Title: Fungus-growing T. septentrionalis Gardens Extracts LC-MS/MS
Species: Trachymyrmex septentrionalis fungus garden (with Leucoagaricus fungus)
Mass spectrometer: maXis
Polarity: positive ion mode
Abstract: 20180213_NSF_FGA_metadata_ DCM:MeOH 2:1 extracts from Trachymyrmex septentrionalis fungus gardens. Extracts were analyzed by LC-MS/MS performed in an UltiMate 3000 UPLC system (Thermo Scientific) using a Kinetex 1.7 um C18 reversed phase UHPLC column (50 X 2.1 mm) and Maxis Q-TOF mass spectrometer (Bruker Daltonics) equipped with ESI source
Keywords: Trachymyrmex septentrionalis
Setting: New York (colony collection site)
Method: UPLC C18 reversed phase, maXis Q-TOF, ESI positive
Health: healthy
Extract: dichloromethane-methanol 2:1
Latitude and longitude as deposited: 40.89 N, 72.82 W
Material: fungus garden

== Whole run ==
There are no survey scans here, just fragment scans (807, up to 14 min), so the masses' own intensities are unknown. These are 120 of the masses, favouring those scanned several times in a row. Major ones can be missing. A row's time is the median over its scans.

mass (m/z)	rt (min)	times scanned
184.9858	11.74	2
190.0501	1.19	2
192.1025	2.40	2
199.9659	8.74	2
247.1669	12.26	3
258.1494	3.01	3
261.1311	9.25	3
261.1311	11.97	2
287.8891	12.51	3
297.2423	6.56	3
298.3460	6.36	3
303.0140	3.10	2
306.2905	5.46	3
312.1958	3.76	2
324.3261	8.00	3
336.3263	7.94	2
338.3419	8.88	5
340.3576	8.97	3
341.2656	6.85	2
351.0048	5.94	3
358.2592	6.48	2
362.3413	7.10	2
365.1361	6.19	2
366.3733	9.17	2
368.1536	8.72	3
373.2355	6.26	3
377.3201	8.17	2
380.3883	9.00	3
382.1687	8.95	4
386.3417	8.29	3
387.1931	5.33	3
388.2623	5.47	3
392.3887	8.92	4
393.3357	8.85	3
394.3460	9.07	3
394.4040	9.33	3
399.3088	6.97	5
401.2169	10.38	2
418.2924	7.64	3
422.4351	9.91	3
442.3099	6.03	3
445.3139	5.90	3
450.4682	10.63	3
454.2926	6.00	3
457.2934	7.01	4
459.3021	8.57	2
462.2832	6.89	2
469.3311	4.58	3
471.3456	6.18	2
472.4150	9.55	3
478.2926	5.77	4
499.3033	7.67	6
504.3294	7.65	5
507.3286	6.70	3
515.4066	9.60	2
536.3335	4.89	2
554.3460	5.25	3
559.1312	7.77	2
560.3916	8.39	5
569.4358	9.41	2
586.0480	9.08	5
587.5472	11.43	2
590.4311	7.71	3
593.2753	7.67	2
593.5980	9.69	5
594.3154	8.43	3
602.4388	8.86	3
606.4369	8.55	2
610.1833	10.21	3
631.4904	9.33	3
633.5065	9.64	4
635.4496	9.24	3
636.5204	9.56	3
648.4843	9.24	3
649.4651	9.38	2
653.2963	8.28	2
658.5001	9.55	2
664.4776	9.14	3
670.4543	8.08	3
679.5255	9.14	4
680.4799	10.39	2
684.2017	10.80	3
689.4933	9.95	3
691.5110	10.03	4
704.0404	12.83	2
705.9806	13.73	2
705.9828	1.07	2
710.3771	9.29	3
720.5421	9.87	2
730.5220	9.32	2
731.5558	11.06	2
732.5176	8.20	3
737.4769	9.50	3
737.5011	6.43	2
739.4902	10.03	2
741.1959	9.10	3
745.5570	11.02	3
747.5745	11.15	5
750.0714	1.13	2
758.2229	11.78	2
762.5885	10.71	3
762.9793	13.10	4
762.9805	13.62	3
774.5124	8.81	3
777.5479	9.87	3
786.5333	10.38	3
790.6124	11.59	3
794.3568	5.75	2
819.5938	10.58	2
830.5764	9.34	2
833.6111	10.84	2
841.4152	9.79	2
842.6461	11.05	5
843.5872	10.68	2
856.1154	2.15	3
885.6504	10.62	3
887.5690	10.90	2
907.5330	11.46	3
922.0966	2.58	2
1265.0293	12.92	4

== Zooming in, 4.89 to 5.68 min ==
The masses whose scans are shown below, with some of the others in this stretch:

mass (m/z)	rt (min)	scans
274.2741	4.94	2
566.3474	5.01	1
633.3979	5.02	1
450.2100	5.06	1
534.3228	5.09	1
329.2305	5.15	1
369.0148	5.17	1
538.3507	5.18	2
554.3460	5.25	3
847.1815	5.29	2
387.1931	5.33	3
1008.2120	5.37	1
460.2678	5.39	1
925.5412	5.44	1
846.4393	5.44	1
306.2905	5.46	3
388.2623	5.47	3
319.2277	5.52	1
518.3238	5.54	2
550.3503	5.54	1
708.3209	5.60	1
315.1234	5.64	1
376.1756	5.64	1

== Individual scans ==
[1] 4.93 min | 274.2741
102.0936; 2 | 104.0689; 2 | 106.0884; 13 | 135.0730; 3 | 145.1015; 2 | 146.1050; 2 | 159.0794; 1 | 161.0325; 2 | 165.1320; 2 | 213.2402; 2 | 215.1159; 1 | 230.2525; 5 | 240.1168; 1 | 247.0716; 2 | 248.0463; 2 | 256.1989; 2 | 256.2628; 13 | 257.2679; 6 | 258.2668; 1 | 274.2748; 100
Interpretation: Composition C16H36NO2+; not identified further.

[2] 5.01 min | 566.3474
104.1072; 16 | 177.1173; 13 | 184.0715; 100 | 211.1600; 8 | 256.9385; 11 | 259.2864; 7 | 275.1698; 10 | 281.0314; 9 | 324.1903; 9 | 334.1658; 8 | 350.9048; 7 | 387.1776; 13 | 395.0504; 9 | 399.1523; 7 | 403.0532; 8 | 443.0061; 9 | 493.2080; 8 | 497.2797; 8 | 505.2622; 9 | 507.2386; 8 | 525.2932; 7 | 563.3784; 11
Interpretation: Composition C27H53NO9P+; not identified further. This scan alone may not settle the call.

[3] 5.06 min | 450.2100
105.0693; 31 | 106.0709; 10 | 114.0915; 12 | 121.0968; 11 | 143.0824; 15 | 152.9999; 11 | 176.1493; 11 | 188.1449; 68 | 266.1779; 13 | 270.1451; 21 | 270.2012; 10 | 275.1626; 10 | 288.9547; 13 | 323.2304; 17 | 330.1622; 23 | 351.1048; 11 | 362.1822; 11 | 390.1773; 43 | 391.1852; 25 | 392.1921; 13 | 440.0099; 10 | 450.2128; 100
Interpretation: Neutral losses: C6H12O6 to 270.1451. Low-mass fragments fit 121.0968 C4H13N2O2+. No confident formula. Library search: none.

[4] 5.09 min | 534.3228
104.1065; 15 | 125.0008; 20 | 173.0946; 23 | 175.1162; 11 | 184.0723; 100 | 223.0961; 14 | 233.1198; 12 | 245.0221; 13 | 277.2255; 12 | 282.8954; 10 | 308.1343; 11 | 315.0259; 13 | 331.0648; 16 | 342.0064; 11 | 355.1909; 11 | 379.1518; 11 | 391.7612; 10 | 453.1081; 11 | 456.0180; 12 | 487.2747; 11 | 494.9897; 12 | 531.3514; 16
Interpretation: Tentative composition C26H49NO8P+. This scan alone may not settle the call. (p = 0.56).
Assigned peaks: 104.1065: C5H14NO+ | 125.0008: C2H6O4P+ | 184.0723: C5H15NO4P+ | 223.0961: C12H15O4+ | 233.1198: C17H15N+• | 379.1518: C16H28O8P+

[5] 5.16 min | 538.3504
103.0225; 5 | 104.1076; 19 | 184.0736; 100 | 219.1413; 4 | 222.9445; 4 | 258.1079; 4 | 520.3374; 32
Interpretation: Likely the lipid LPC 18:1;O (C26H52NO8P, [M+H]+). (p = 0.75).
Assigned peaks: 104.1076: C5H14NO+ | 184.0736: C5H15NO4P+ | 520.3374: C26H51NO7P+

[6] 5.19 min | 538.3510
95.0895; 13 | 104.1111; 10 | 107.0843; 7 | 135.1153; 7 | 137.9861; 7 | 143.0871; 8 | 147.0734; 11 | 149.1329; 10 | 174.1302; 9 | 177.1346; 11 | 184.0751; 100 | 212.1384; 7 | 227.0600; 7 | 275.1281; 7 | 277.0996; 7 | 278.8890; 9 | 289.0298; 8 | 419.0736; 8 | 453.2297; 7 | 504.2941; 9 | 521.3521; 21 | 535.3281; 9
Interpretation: C26H53NO8P+; most likely C26H52NO8P as [M+H]+. No structure assigned. (p = 0.79). Class: Glycerophospholipids.
Assigned peaks: 107.0843: C8H11+ | 149.1329: C11H17+ | 184.0751: C12H10NO+ | 275.1281: C16H19O4+

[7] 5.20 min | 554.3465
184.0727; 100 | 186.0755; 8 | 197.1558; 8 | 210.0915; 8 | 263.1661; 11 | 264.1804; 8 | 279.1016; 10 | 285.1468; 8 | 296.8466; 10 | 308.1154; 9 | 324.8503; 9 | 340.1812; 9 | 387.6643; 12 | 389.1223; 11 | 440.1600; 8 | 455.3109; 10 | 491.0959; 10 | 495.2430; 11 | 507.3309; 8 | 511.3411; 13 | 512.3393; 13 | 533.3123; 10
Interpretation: Tentative composition C26H53NO9P+. This scan alone may not settle the call. (p = 0.77).
Assigned peaks: 184.0727: C5H15NO4P+ | 210.0915: C14H12NO+ | 263.1661: C16H23O3+ | 264.1804: C12H26NO5+ | 455.3109: C22H48O7P+ | 511.3411: C25H52O8P+

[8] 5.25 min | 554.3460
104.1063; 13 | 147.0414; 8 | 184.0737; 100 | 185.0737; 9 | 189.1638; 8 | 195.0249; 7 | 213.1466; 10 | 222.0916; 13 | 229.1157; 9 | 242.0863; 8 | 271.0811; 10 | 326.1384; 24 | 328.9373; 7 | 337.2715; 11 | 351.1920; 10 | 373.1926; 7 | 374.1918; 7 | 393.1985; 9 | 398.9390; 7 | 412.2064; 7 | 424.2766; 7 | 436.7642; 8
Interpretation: C26H53NO9P+; most likely C26H52NO9P as [M+H]+. No structure assigned. (p = 0.74). Class: Glycerophospholipids.
Assigned peaks: 104.1063: C5H14NO+ | 184.0737: C5H15NO4P+ | 189.1638: C14H21+ | 222.0916: C15H12NO+ | 326.1384: C12H25NO7P+ | 337.2715: C21H37O3+ | 351.1920: C16H32O6P+ | 374.1918: C14H33NO8P+

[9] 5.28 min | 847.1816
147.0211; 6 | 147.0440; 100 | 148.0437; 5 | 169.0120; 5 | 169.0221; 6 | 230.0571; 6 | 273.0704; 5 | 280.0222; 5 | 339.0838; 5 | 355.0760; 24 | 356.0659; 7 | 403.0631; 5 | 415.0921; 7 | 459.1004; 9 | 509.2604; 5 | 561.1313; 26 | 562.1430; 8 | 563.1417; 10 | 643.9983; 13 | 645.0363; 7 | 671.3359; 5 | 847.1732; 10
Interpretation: [M+Na]+ of C43H36O17; a weak lead is CC(=O)OC1C(COC(=O)C=Cc2ccc(O)cc2)OC(Oc2c(-c3ccc(O)cc3)oc3cc(O)cc(O)c3c2=O)C(OC(=O)C=Cc2ccc(O)cc2)C1OC(C)=O or something close to it. (p = 0.52). Class: Flavonoids. This scan alone may not settle the call.
Candidates for C43H36O17 [M+Na]+, with the chance of each: CC(=O)OC1C(COC(=O)C=Cc2ccc(O)cc2)OC(Oc2c(-c3ccc(O)cc3)oc3cc(O)cc(O)c3c2=O)C(OC(=O)C=Cc2ccc(O)cc2)C1OC(C)=O 25% | CC(=O)OC1C(Oc2c(-c3ccc(O)cc3)oc3cc(O)cc(O)c3c2=O)OC(COC(=O)C=Cc2ccc(O)cc2)C(OC(=O)C=Cc2ccc(O)cc2)C1OC(C)=O 20% | CC(=O)OCC1OC(Oc2c(-c3ccc(O)cc3)oc3cc(O)cc(O)c3c2=O)C(OC(=O)C=Cc2ccc(O)cc2)C(OC(C)=O)C1OC(=O)C=Cc1ccc(O)cc1 8% | other 47%
Assigned peaks: 147.0440: C9H7O2+ | 339.0838: C17H16NaO6+

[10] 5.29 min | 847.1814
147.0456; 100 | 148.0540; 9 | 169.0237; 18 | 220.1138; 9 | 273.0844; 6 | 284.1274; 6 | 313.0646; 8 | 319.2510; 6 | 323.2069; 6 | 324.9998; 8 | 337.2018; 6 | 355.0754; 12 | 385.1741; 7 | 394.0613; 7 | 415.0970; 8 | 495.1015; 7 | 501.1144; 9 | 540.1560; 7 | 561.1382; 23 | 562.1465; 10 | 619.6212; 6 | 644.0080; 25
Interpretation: Composition C43H36NaO17+; not identified further. This scan alone may not settle the call. Much of the strong signal is not assigned to this ion.

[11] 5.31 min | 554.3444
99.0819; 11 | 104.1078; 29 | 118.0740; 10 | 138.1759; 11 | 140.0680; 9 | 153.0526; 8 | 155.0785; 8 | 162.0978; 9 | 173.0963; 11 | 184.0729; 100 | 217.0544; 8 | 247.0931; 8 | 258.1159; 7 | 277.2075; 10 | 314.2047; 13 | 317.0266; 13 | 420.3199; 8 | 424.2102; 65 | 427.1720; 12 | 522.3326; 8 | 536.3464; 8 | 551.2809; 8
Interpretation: C26H53NO9P+; most likely C26H52NO9P as [M+H]+. No structure assigned. (p = 0.74). Class: Glycerophospholipids.
Assigned peaks: 104.1078: C5H14NO+ | 173.0963: C12H13O+ | 184.0729: C5H15NO4P+ | 247.0931: C7H20O7P+ | 424.2102: C18H35NO8P+

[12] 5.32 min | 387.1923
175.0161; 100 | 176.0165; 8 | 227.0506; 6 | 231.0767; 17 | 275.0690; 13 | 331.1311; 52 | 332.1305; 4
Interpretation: Tentative composition C19H32O6P+. (p = 0.66).
Candidates for C19H31O6P [M+H]+, with the chance of each: CC(C)(C)c1ccc(OP2(=O)OCC(CO)(CO)CO2)c(C(C)(C)C)c1 (in silico) 18% | other 82%
Assigned peaks: 175.0161: C6H8O4P+ | 231.0767: C10H16O4P+ | 275.0690: C11H16O6P+ | 331.1311: C15H24O6P+

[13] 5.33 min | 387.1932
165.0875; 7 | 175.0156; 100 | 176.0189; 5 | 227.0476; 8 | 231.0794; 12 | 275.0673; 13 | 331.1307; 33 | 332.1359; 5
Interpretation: Tentative composition C19H32O6P+. (p = 0.66).
Candidates for C19H31O6P [M+H]+, with the chance of each: CC(C)(C)c1ccc(OP2(=O)OCC(CO)(CO)CO2)c(C(C)(C)C)c1 (in silico) 18% | other 82%
Assigned peaks: 175.0156: C6H8O4P+ | 227.0476: C10H12O4P+ | 231.0794: C10H16O4P+ | 275.0673: C11H16O6P+ | 331.1307: C15H24O6P+

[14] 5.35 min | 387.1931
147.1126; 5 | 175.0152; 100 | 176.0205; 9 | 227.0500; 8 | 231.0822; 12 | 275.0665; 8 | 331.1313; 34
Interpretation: [M+H]+ of C21H26N2O5; a weak lead is C#CCCCCC(=O)NC(=O)CC(NC(=O)CCc1ccc(C)cc1)C(=O)O or something close to it. This scan alone may not settle the call. (p = 0.51).
Candidates for C21H26N2O5 [M+H]+, with the chance of each: C#CCCCCC(=O)NC(=O)CC(NC(=O)CCc1ccc(C)cc1)C(=O)O 31% | other 69%
Assigned peaks: 147.1126: C6H15N2O2+ | 275.0665: C13H11N2O5+ | 331.1313: C17H19N2O5+

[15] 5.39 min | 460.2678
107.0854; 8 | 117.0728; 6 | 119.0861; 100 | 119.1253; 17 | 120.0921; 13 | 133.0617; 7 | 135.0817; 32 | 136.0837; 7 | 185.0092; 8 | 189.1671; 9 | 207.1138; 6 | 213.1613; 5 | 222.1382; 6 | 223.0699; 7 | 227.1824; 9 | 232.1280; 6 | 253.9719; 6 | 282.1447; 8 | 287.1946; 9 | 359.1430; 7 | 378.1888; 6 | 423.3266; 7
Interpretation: Composition C26H38NO6+; not identified further. (p = 0.97).
Assigned peaks: 107.0854: C8H11+ | 119.0861: C9H11+ | 135.0817: C9H11O+ | 185.0092: C7H5O6+ | 378.1888: C20H28NO6+

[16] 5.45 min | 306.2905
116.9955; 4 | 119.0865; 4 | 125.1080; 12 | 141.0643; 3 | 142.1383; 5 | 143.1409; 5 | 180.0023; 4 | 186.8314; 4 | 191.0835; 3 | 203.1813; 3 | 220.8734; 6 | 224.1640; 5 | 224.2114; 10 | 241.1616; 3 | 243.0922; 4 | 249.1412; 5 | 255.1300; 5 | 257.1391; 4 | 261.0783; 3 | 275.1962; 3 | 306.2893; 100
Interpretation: Likely 1,2,3-tricyclohexylguanidine, C1CCC(N=C(NC2CCCCC2)NC2CCCCC2)CC1 (C19H35N3, [M+H]+).

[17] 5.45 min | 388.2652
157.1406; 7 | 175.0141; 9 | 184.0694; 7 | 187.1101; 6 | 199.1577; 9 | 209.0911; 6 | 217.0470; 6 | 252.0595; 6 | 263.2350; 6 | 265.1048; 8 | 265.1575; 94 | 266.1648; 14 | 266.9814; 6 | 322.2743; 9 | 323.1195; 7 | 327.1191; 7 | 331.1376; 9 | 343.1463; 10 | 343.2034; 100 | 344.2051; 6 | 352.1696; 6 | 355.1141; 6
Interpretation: Tentative composition C27H34NO+. This scan alone may not settle the call. (p = 0.74).
Assigned peaks: 265.1575: C19H21O+ | 266.1648: C19H22O+• | 343.2034: C25H27O+

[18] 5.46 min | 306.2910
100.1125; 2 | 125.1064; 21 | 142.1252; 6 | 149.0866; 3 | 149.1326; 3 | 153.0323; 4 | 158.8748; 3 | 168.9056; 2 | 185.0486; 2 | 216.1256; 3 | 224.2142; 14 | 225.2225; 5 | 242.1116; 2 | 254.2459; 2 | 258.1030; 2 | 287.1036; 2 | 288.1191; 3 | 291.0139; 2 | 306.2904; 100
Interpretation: Likely 1,2,3-tricyclohexylguanidine, C1CCC(N=C(NC2CCCCC2)NC2CCCCC2)CC1 (C19H35N3, [M+H]+).

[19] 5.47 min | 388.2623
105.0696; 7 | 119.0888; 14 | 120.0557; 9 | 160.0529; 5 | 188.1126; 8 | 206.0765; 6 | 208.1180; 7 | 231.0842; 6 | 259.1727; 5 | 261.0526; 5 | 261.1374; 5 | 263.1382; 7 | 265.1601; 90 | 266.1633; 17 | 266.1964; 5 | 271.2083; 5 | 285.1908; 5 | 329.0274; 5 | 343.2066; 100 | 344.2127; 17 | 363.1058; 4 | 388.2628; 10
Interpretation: Neutral losses: C2H7N to 343.2066. Low-mass fragments fit 105.0696 C8H9+. Formula candidates: C19H38N3O3S+, score 0.09. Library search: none.

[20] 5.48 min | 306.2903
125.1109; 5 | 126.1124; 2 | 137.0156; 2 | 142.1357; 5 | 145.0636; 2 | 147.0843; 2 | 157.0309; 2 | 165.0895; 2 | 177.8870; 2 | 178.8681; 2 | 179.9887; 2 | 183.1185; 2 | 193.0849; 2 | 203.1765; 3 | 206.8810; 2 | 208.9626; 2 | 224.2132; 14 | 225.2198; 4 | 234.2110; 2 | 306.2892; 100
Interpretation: Likely 1,2,3-tricyclohexylguanidine, C1CCC(N=C(NC2CCCCC2)NC2CCCCC2)CC1 (C19H35N3, [M+H]+).

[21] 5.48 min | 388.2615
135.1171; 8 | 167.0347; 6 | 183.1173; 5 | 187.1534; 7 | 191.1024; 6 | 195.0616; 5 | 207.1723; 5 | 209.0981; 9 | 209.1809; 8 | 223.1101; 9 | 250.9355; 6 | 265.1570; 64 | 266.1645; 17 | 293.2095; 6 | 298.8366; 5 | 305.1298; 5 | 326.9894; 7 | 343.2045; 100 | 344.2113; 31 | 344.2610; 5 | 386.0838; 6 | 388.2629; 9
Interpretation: Tentative composition C27H34NO+. This scan alone may not settle the call. (p = 0.75).
Assigned peaks: 135.1171: C10H15+ | 183.1173: C14H15+ | 265.1570: C19H21O+ | 343.2045: C25H27O+ | 344.2113: C25H28O+• | 388.2629: C27H34NO+ precursor

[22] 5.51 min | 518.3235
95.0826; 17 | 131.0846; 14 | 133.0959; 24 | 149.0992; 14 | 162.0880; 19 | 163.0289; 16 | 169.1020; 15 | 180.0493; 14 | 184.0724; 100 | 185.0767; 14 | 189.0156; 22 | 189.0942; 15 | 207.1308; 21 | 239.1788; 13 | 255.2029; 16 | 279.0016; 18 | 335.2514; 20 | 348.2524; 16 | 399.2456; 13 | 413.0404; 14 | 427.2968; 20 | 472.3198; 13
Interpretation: C26H49NO7P+; most likely C26H48NO7P as [M+H]+. No structure assigned. (p = 0.81). Class: Glycerophospholipids.
Assigned peaks: 131.0846: C10H11+ | 169.1020: C13H13+ | 184.0724: C5H15NO4P+ | 189.0156: C3H10O7P+ | 348.2524: C21H34NO3+ | 427.2968: C24H44O4P+ | 472.3198: C25H47NO5P+

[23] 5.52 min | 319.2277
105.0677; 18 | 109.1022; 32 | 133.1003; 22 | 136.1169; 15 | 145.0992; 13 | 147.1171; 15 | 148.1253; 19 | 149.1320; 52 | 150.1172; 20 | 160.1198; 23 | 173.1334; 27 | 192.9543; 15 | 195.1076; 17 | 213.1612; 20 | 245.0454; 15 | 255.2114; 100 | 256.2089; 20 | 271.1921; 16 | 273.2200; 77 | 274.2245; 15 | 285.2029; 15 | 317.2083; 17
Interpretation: C20H31O3+; most likely C20H30O3 as [M+H]+. No structure assigned.

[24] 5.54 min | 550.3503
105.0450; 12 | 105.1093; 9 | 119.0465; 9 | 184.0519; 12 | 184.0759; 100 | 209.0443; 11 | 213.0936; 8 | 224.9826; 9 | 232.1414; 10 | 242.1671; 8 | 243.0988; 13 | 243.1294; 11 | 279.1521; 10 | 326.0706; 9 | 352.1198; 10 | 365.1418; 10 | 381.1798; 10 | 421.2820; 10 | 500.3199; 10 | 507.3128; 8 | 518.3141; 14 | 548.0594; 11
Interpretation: Tentative composition C27H53NO8P+. (p = 0.82). Class: Glycerophospholipids.
Assigned peaks: 184.0759: C12H10NO+ | 209.0443: C10H9O5+ | 243.0988: C8H20O6P+

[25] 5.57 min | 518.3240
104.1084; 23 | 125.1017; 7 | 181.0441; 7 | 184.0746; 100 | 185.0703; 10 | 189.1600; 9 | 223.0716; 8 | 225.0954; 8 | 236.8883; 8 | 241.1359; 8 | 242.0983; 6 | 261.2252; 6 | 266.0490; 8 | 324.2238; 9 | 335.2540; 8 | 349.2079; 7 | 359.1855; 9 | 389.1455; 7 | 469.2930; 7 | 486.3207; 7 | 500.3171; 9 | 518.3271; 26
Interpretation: Lipid: LPC 18:3 (C26H48NO7P, [M+H]+).
Assigned peaks: 104.1084: C5H14NO+ | 223.0716: C8H16O5P+ | 500.3171: C26H47NO6P+ | 518.3271: C26H49NO7P+ precursor

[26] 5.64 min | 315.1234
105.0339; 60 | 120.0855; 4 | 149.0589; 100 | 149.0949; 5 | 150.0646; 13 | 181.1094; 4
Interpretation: [M+H]+ of C18H18O5; a weak lead is Diethylene glycol dibenzoate, O=C(OCCOCCOC(=O)c1ccccc1)c1ccccc1 or something close to it. This scan alone may not settle the call. (p = 0.68).
Candidates for C18H18O5 [M+H]+, with the chance of each: Diethylene glycol dibenzoate, O=C(OCCOCCOC(=O)c1ccccc1)c1ccccc1 35% | other 65%
Assigned peaks: 105.0339: C7H5O+ | 149.0589: C9H9O2+

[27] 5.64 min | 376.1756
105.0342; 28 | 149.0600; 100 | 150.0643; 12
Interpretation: Triethylene glycol dibenzoate, O=C(OCCOCCOCCOC(=O)c1ccccc1)c1ccccc1; C20H22O6, [M+NH4]+. No standard was run. (p = 0.96). Class: Benzene and substituted derivatives.
Candidates for C20H22O6 [M+NH4]+, with the chance of each: Triethylene glycol dibenzoate, O=C(OCCOCCOCCOC(=O)c1ccccc1)c1ccccc1 96% | other 4%
Assigned peaks: 105.0342: C7H5O+ benzoyl | 149.0600: C9H9O2+

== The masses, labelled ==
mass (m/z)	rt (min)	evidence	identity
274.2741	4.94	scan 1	probably C16H36NO2+
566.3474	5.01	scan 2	probably C27H53NO9P+
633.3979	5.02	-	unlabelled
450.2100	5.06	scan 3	unlabelled
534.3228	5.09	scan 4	tentatively C26H49NO8P+
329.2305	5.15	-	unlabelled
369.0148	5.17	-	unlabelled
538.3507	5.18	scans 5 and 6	likely LPC 18:1;O, C26H52NO8P [M+H]+
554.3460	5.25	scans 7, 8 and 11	probably C26H52NO9P [M+H]+
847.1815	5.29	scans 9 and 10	tentatively CC(=O)OC1C(COC(=O)C=Cc2ccc(O)cc2)OC(Oc2c(-c3ccc(O)cc3)oc3cc(O)cc(O)c3c2=O)C(OC(=O)C=Cc2ccc(O)cc2)C1OC(C)=O or an isomer, C43H36O17 [M+Na]+
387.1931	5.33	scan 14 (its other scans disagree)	tentatively C#CCCCCC(=O)NC(=O)CC(NC(=O)CCc1ccc(C)cc1)C(=O)O or an isomer, C21H26N2O5 [M+H]+
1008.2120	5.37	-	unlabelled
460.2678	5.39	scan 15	C26H38NO6+
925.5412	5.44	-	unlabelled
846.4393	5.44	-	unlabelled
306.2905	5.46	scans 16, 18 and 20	likely 1,2,3-tricyclohexylguanidine, C19H35N3 [M+H]+, usually a lab contaminant
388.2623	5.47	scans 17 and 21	tentatively C27H34NO+
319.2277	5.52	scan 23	probably C20H30O3 [M+H]+
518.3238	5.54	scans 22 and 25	LPC 18:3, C26H48NO7P [M+H]+
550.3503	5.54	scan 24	tentatively C27H53NO8P+
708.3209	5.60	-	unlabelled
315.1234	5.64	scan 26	tentatively Diethylene glycol dibenzoate or an isomer, C18H18O5 [M+H]+, usually a lab contaminant
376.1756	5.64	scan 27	Triethylene glycol dibenzoate, C20H22O6 [M+NH4]+, usually a lab contaminant